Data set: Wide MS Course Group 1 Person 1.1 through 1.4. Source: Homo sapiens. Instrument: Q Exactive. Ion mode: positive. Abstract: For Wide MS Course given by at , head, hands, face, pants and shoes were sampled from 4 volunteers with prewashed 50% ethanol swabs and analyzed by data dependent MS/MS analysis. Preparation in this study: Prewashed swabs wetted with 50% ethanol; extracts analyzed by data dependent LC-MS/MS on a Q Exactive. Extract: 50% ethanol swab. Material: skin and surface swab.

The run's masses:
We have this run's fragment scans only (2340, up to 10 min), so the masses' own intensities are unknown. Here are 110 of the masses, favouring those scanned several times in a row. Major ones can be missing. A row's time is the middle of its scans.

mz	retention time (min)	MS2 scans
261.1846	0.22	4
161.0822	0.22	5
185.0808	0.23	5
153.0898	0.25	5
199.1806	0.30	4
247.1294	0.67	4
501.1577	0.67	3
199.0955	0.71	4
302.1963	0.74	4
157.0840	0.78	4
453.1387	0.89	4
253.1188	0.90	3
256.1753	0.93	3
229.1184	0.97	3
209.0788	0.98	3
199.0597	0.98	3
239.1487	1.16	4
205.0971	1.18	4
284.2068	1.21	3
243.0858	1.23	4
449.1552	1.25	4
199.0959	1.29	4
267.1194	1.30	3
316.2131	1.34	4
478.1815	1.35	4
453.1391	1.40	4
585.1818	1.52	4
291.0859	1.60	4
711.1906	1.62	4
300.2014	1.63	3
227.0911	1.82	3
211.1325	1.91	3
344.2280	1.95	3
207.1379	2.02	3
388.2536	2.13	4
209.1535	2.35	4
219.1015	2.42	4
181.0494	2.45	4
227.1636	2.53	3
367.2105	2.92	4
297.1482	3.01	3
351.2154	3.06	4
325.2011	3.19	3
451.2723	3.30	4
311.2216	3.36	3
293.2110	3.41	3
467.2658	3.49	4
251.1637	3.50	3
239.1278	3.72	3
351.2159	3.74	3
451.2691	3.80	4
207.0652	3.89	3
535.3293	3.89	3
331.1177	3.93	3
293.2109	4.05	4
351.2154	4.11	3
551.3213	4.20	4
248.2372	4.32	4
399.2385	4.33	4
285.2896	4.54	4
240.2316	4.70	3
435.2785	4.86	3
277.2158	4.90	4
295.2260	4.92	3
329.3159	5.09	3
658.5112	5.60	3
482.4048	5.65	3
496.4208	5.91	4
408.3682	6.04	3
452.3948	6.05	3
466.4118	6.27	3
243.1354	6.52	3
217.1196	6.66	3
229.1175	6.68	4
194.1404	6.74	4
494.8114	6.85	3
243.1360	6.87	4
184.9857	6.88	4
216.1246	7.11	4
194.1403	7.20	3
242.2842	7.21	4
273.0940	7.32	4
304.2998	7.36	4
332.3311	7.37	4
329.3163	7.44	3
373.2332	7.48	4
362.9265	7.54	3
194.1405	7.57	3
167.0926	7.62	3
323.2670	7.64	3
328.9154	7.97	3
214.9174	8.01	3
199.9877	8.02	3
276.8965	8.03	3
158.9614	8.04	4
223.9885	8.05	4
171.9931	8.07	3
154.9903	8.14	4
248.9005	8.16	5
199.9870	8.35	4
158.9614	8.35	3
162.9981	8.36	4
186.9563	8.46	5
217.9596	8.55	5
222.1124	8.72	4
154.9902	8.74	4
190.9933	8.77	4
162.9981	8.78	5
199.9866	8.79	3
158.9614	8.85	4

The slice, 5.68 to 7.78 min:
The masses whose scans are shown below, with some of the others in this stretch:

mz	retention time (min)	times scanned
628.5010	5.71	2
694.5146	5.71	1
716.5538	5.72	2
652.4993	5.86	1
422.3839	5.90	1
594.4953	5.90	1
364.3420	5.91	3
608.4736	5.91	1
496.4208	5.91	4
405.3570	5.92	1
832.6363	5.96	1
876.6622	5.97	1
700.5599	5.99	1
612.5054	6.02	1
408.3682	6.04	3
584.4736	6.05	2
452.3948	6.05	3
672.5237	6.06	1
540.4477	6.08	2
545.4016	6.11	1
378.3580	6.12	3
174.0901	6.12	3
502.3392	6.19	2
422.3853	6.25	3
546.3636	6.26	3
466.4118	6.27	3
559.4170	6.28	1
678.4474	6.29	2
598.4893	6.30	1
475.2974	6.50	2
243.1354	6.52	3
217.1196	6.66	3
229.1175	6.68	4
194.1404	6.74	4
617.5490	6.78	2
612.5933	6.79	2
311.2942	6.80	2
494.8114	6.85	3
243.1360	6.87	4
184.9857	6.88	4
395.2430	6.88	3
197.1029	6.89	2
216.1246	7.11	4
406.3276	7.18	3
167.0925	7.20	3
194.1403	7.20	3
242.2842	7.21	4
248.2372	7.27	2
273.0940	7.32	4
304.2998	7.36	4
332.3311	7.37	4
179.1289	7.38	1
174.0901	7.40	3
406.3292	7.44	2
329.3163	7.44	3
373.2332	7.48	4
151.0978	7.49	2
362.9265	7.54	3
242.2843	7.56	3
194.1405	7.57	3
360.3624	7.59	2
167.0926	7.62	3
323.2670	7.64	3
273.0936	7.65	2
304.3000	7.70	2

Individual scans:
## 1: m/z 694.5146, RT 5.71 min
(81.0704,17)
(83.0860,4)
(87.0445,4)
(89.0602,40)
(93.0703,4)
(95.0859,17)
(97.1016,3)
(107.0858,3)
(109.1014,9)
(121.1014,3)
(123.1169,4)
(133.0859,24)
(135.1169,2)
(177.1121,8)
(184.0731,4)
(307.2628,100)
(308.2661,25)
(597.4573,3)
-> Fragments with one fitting formula: 133.0859 C6H13O3+, 109.1014 C8H13+, 95.0859 C7H11+, 89.0602 C4H9O2+, 81.0704 C6H9+. No confident formula. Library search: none.

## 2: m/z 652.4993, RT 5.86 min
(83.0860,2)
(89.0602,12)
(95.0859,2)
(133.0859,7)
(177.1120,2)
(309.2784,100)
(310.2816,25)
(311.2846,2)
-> Tentatively CCCCCCCCC=CCCCCCCCC(=O)OCCOCCOCCOCCOCCOCCOCCOCCO or a related isomer (C34H66O10, [M+NH4]+). Estimated probability 0.59. Likely class: Fatty Acyls.

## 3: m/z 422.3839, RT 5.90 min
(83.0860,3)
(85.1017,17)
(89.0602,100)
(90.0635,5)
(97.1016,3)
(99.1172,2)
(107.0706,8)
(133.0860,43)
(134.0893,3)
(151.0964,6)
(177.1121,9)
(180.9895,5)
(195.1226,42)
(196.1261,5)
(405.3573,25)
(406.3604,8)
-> Neutral losses: NH3 to 405.3573. Tentatively 2-[2-[2-(2-pentadecoxyethoxy)ethoxy]ethoxy]ethanol, CCCCCCCCCCCCCCCOCCOCCOCCOCCO or a related isomer (C23H48O5, [M+NH4]+). Estimated probability 0.53.

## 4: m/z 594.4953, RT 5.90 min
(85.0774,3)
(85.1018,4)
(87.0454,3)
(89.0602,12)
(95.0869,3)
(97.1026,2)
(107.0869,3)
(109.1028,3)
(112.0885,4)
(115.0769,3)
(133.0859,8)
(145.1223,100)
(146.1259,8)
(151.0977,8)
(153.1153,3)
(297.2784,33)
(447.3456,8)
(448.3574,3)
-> Fragments with one fitting formula: 151.0977 C7H11N4+, 145.1223 C8H17O2+, 133.0859 C6H13O3+, 89.0602 C4H9O2+. Tentative formulas, best first: C32H68NO8+ 0.25. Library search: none.

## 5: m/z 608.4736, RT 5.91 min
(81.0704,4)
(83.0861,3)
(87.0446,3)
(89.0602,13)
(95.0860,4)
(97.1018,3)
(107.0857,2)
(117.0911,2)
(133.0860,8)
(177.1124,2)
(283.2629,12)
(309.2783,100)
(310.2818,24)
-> Ion C32H66NO9+, likely [M+NH4]+ of C32H62O9; structure open. Estimated probability 0.98.
Possible structures for C32H62O9 [M+NH4]+ (probability):
  0.17 CCCCCCCCC=CCCCCCCCC(=O)OCCOCCOCCOCCOCCOCCOCCO (in silico)
  0.83 something else

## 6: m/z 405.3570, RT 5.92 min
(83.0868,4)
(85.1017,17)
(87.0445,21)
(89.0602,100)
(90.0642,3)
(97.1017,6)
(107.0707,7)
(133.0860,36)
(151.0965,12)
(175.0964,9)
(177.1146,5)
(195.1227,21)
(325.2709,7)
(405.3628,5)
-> Comes out with scan 3, and together they fit one molecule, C23H48O5, as [M+NH4]+ there and [M+H]+ here. So this ion is probably C23H49O5+.
Possible structures for C23H48O5 [M+H]+ (probability):
  0.39 2-[2-[2-(2-pentadecoxyethoxy)ethoxy]ethoxy]ethanol, CCCCCCCCCCCCCCCOCCOCCOCCOCCO
  0.08 CC(C)CCCC(C)CCCC(C)CCOCCOCCOCCOCCO
  0.53 something else

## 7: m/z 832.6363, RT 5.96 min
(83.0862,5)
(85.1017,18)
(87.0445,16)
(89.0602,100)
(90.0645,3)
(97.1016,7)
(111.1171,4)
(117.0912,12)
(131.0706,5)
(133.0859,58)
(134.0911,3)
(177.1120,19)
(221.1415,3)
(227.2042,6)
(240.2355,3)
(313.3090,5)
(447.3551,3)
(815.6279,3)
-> Ion C42H90NO14+, likely [M+NH4]+ of C42H86O14; structure open. Estimated probability 0.96.

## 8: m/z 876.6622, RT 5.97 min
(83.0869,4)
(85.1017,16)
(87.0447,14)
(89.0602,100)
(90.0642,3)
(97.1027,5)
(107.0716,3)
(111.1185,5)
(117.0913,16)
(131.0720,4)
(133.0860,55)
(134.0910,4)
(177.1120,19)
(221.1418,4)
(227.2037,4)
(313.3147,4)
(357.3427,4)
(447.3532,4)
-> Ion C44H94NO15+, likely [M+NH4]+ of C44H90O15; structure open. Estimated probability 0.96.
Possible structures for C44H90O15 [M+NH4]+ (probability):
  0.43 CCCCCCCCCCCCCCCCOCCOCCOCCOCCOCCOCCOCCOCCOCCOCCOCCOCCOCCOCCO
  0.57 something else

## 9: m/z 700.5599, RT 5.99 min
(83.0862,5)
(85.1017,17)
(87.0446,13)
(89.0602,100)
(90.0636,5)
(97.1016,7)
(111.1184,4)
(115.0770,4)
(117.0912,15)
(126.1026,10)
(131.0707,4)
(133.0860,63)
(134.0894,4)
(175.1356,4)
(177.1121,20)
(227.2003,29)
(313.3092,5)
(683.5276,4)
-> Ion C36H78NO11+, likely [M+NH4]+ of C36H74O11; structure open. Estimated probability 0.96. Likely class: Organooxygen compounds.
Possible structures for C36H74O11 [M+NH4]+ (probability):
  0.50 CCCCCCCCCCCCCCCCOCCOCCOCCOCCOCCOCCOCCOCCOCCOCCO
  0.50 something else

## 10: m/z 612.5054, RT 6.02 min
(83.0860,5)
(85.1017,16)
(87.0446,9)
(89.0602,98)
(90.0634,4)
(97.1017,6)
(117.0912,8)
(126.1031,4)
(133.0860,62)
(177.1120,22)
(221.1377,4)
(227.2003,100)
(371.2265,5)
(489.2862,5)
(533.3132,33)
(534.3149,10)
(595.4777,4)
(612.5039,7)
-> Ion C32H70NO9+, likely [M+NH4]+ of C32H66O9; structure open. Estimated probability 0.97.
Possible structures for C32H66O9 [M+NH4]+ (probability):
  0.43 CCCCCCCCCCCCCCCCOCCOCCOCCOCCOCCOCCOCCOCCO
  0.57 something else

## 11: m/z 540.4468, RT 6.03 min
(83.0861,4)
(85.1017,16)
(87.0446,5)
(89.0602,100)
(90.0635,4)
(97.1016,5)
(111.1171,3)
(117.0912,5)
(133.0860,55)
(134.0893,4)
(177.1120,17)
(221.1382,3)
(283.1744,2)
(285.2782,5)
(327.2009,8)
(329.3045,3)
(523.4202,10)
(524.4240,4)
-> Tentatively CCCCCCCCCCCCCCOCCOCCOCCOCCOCCOCCOCCO or a related isomer (C28H58O8, [M+NH4]+). Estimated probability 0.53.

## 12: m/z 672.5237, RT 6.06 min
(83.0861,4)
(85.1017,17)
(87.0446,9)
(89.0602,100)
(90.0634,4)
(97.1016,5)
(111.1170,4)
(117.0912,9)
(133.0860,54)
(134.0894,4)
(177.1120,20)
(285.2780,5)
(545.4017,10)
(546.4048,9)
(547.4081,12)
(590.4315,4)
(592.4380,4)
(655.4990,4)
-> Ion C34H74NO11+, likely [M+NH4]+ of C34H70O11; structure open. Estimated probability 0.96.
Possible structures for C34H70O11 [M+NH4]+ (probability):
  0.50 CCCCCCCCCCCCCCOCCOCCOCCOCCOCCOCCOCCOCCOCCOCCO
  0.50 something else

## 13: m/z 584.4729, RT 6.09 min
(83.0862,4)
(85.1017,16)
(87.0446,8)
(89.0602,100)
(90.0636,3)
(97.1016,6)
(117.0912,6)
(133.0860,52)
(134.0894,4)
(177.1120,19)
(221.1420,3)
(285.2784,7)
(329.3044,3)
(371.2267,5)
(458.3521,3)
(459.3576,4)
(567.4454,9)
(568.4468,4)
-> The ion is C30H66NO9+. Estimated probability 1.00. Likely class: Organooxygen compounds.

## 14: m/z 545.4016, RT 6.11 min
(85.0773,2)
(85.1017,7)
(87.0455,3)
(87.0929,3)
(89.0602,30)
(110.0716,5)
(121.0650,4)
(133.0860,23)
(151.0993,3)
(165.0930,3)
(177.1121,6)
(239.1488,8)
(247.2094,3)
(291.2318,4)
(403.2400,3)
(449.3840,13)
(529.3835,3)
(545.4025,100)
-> Elutes with scan 11, and the two masses fit one molecule, C28H58O8, as [M+NH4]+ there and [M+Na]+ here. That would make the ion C28H58NaO8+.

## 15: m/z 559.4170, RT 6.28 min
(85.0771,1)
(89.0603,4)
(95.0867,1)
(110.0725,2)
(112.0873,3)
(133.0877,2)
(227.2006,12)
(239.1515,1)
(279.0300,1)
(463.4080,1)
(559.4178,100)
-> Ion C29H60NaO8+, likely [M+Na]+ of C29H60O8; structure open. Estimated probability 0.93. Likely class: Organooxygen compounds. Another ion of the same compound would help confirm this.

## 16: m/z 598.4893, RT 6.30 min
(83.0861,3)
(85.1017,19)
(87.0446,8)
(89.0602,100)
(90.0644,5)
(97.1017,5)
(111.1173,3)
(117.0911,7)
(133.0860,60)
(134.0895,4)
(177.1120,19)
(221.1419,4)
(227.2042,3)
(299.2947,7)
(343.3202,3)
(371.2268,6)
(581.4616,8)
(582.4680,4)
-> The ion is C31H68NO9+. Estimated probability 1.00.

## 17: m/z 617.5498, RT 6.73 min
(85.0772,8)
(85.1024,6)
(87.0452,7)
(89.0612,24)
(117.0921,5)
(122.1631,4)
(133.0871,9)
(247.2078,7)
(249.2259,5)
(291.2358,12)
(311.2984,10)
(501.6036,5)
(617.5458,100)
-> Tentative composition C38H74NaO4+. Another ion of the same compound would help confirm this.

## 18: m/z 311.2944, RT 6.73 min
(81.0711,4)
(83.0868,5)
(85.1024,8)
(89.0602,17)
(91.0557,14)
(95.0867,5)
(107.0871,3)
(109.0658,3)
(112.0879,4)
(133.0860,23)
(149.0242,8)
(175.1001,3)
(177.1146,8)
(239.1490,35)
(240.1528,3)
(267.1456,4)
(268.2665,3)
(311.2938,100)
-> The ion is C20H39O2+.

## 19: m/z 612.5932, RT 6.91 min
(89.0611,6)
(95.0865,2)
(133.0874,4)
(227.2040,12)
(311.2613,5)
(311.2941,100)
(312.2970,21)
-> Ion C38H78NO4+, likely [M+NH4]+ of C38H74O4; structure open. Estimated probability 0.84.
Possible structures for C38H74O4 [M+NH4]+ (probability):
  0.41 Glycol distearate, CCCCCCCCCCCCCCCCCC(=O)OCCOC(=O)CCCCCCCCCCCCCCCCC
  0.06 2-(16-methylheptadecanoyloxy)ethyl 16-methylheptadecanoate, CC(C)CCCCCCCCCCCCCCC(=O)OCCOC(=O)CCCCCCCCCCCCCCC(C)C
  0.05 1-hexadecanoyloxybutan-2-yl octadecanoate, CCCCCCCCCCCCCCCCCC(=O)OC(CC)COC(=O)CCCCCCCCCCCCCCC
  0.48 something else

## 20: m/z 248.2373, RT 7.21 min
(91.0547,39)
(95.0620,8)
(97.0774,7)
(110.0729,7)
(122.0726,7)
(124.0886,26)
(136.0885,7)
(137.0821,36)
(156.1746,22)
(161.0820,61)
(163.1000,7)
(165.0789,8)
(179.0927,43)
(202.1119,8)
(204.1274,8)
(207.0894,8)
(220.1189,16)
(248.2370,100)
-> Fragments with one fitting formula: 156.1746 C10H22N+, 91.0547 C7H7+. No confident formula. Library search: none.

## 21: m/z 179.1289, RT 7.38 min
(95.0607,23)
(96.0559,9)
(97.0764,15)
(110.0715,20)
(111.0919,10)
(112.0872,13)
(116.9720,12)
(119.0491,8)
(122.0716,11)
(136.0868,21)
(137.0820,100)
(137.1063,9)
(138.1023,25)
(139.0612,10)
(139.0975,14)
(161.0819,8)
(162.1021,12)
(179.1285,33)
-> The ion is C9H15N4+. Estimated probability 0.99.

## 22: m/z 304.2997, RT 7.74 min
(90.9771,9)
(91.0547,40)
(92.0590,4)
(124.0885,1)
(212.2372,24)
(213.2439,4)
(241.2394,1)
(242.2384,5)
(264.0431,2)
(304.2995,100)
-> Benzododecinium, CCCCCCCCCCCC[N+](C)(C)Cc1ccccc1 or a close isomer (C21H38N, [M]+). This scan alone may not settle the call. Estimated probability 0.90.

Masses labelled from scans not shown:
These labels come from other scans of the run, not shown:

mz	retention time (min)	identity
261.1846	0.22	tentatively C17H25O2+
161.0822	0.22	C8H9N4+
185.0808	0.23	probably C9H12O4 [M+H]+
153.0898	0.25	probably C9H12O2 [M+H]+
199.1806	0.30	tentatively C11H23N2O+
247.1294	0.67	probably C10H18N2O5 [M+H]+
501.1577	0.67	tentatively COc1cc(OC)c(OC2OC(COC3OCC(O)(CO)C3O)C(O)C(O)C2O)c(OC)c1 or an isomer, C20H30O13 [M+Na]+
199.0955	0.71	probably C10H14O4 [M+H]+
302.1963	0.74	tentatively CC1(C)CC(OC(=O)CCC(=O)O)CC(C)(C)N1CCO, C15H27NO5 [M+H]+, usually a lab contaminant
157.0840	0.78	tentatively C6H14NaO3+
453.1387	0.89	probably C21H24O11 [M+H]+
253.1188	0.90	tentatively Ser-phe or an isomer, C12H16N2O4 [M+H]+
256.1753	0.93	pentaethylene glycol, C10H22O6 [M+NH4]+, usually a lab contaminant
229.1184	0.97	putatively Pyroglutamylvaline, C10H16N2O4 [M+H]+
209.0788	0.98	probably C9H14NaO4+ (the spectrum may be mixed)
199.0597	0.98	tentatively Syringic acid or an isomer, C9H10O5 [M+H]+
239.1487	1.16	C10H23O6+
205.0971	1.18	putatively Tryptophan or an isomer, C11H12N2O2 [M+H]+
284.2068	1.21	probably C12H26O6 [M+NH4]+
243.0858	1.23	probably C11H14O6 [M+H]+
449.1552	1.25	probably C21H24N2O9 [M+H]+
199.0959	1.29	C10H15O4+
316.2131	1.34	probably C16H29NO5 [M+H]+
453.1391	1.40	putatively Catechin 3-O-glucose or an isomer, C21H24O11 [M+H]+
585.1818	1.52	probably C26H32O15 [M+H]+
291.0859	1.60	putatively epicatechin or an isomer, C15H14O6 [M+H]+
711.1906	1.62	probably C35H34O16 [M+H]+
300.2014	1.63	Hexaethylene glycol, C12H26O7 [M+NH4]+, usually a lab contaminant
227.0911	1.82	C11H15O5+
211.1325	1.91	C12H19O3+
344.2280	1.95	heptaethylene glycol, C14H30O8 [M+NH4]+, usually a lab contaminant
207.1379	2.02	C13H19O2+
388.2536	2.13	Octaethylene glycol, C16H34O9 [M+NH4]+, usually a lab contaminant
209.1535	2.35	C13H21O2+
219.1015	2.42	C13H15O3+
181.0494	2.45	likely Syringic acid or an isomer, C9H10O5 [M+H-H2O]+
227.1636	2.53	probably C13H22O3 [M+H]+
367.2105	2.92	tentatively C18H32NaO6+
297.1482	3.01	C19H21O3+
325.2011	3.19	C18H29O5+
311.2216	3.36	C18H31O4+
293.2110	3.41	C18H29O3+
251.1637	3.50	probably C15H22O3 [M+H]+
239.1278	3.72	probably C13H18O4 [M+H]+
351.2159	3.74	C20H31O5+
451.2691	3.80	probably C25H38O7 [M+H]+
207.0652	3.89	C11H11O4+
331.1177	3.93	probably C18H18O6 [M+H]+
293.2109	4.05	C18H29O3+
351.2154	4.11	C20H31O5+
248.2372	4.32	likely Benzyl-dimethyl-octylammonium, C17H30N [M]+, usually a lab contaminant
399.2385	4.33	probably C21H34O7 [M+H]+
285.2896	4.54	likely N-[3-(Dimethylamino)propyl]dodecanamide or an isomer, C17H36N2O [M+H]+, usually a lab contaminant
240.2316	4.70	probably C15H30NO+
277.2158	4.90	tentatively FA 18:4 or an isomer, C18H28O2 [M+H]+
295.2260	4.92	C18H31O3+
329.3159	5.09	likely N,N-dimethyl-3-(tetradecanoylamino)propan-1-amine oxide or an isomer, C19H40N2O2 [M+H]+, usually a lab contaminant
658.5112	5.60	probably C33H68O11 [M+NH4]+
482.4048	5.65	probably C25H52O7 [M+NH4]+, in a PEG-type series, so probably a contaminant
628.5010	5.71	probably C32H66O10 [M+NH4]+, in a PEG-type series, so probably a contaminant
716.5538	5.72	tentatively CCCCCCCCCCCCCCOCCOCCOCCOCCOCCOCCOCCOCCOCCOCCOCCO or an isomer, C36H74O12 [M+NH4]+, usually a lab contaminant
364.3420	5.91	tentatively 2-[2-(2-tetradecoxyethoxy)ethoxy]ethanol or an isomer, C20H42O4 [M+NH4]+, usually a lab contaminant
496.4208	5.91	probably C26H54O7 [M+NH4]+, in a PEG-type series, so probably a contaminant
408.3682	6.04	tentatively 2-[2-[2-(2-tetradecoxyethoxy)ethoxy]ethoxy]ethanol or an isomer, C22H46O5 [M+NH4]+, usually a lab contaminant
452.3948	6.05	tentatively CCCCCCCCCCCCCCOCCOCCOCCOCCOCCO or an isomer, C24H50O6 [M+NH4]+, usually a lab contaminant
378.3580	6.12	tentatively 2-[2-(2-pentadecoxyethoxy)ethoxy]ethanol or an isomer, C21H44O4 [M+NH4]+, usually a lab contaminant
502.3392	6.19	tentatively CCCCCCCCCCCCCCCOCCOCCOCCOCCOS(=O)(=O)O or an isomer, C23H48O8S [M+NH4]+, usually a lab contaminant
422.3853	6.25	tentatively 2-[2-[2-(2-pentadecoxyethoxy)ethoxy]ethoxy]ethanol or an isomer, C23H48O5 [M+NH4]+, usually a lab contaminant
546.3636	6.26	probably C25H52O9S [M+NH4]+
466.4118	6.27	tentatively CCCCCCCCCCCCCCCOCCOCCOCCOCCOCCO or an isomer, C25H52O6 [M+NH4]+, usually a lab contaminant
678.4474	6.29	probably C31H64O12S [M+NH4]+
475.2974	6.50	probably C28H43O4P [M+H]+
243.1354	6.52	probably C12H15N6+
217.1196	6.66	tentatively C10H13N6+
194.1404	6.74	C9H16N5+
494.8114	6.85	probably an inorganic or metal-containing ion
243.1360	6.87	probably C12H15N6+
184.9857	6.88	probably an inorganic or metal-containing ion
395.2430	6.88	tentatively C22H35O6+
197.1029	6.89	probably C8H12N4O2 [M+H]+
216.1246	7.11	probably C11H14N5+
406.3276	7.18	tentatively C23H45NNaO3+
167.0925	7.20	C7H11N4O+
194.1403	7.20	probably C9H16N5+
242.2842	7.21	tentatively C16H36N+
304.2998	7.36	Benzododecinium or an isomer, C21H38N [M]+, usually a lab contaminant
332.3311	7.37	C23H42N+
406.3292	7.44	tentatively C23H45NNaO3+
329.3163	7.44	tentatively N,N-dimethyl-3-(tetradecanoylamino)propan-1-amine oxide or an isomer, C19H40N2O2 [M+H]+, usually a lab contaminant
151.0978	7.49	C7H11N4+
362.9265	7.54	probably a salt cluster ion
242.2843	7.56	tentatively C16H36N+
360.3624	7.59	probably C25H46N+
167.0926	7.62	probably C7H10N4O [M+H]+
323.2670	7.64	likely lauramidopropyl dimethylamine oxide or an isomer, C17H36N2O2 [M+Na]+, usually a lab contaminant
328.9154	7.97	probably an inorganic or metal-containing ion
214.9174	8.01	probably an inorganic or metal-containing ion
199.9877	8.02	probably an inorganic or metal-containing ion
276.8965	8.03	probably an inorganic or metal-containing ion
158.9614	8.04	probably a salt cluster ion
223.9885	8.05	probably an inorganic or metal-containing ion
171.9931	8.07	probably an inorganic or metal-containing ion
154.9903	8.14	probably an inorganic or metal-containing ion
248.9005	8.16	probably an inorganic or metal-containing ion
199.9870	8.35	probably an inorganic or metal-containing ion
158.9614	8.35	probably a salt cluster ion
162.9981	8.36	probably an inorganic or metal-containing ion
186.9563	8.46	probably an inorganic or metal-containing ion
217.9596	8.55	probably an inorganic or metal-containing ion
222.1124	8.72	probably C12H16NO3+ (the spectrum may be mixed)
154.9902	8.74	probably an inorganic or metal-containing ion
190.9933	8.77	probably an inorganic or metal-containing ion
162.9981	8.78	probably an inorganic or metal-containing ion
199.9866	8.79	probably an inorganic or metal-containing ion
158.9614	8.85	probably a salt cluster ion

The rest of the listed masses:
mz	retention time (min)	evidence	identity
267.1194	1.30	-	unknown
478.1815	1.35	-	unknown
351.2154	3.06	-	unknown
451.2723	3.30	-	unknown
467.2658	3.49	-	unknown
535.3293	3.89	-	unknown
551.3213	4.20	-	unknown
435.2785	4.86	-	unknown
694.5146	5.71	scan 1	unknown
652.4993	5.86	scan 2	tentatively CCCCCCCCC=CCCCCCCCC(=O)OCCOCCOCCOCCOCCOCCOCCOCCO or an isomer, C34H66O10 [M+NH4]+, usually a lab contaminant
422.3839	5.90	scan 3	tentatively 2-[2-[2-(2-pentadecoxyethoxy)ethoxy]ethoxy]ethanol or an isomer, C23H48O5 [M+NH4]+, usually a lab contaminant
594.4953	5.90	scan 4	unknown
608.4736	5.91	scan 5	probably C32H62O9 [M+NH4]+
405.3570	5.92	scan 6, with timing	probably [M+H]+ of the molecule that gives 422.3839 (C23H48O5), usually a lab contaminant
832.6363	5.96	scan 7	probably C42H86O14 [M+NH4]+
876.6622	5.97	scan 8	probably C44H90O15 [M+NH4]+
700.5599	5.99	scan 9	probably C36H74O11 [M+NH4]+
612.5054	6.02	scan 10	probably C32H66O9 [M+NH4]+
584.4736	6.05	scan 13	C30H66NO9+, in a PEG-type series, so probably a contaminant
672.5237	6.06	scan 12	probably C34H70O11 [M+NH4]+, in a PEG-type series, so probably a contaminant
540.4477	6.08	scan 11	tentatively CCCCCCCCCCCCCCOCCOCCOCCOCCOCCOCCOCCO or an isomer, C28H58O8 [M+NH4]+, usually a lab contaminant
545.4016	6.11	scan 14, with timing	probably [M+Na]+ of the molecule that gives 540.4477 (tentatively CCCCCCCCCCCCCCOCCOCCOCCOCCOCCOCCOCCO or an isomer), usually a lab contaminant
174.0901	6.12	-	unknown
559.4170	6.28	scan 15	probably C29H60O8 [M+Na]+
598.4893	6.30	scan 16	C31H68NO9+, in a PEG-type series, so probably a contaminant
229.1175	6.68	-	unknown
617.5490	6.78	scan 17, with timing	probably [M+Na]+ of the molecule that gives 612.5933 (C38H74O4)
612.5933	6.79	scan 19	probably C38H74O4 [M+NH4]+
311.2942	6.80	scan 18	probably C20H39O2+
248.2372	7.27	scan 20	unknown
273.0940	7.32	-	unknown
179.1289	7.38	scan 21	C9H15N4+
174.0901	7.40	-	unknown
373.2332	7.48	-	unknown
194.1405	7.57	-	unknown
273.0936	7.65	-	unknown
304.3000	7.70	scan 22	likely Benzododecinium or an isomer, C21H38N [M]+, usually a lab contaminant

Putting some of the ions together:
- At 5.90 min, 2 masses probably come from one molecule, tentatively 2-[2-[2-(2-pentadecoxyethoxy)ethoxy]ethoxy]ethanol or an isomer (C23H48O5), usually a lab contaminant: 422.3839 [M+NH4]+ and 405.3570 [M+H]+.
- At 6.08 min, 2 masses probably come from one molecule, tentatively CCCCCCCCCCCCCCOCCOCCOCCOCCOCCOCCOCCO or an isomer (C28H58O8), usually a lab contaminant: 540.4477 [M+NH4]+ and 545.4016 [M+Na]+.
- At 6.79 min, 2 masses probably come from one molecule, C38H74O4: 612.5933 [M+NH4]+ and 617.5490 [M+Na]+.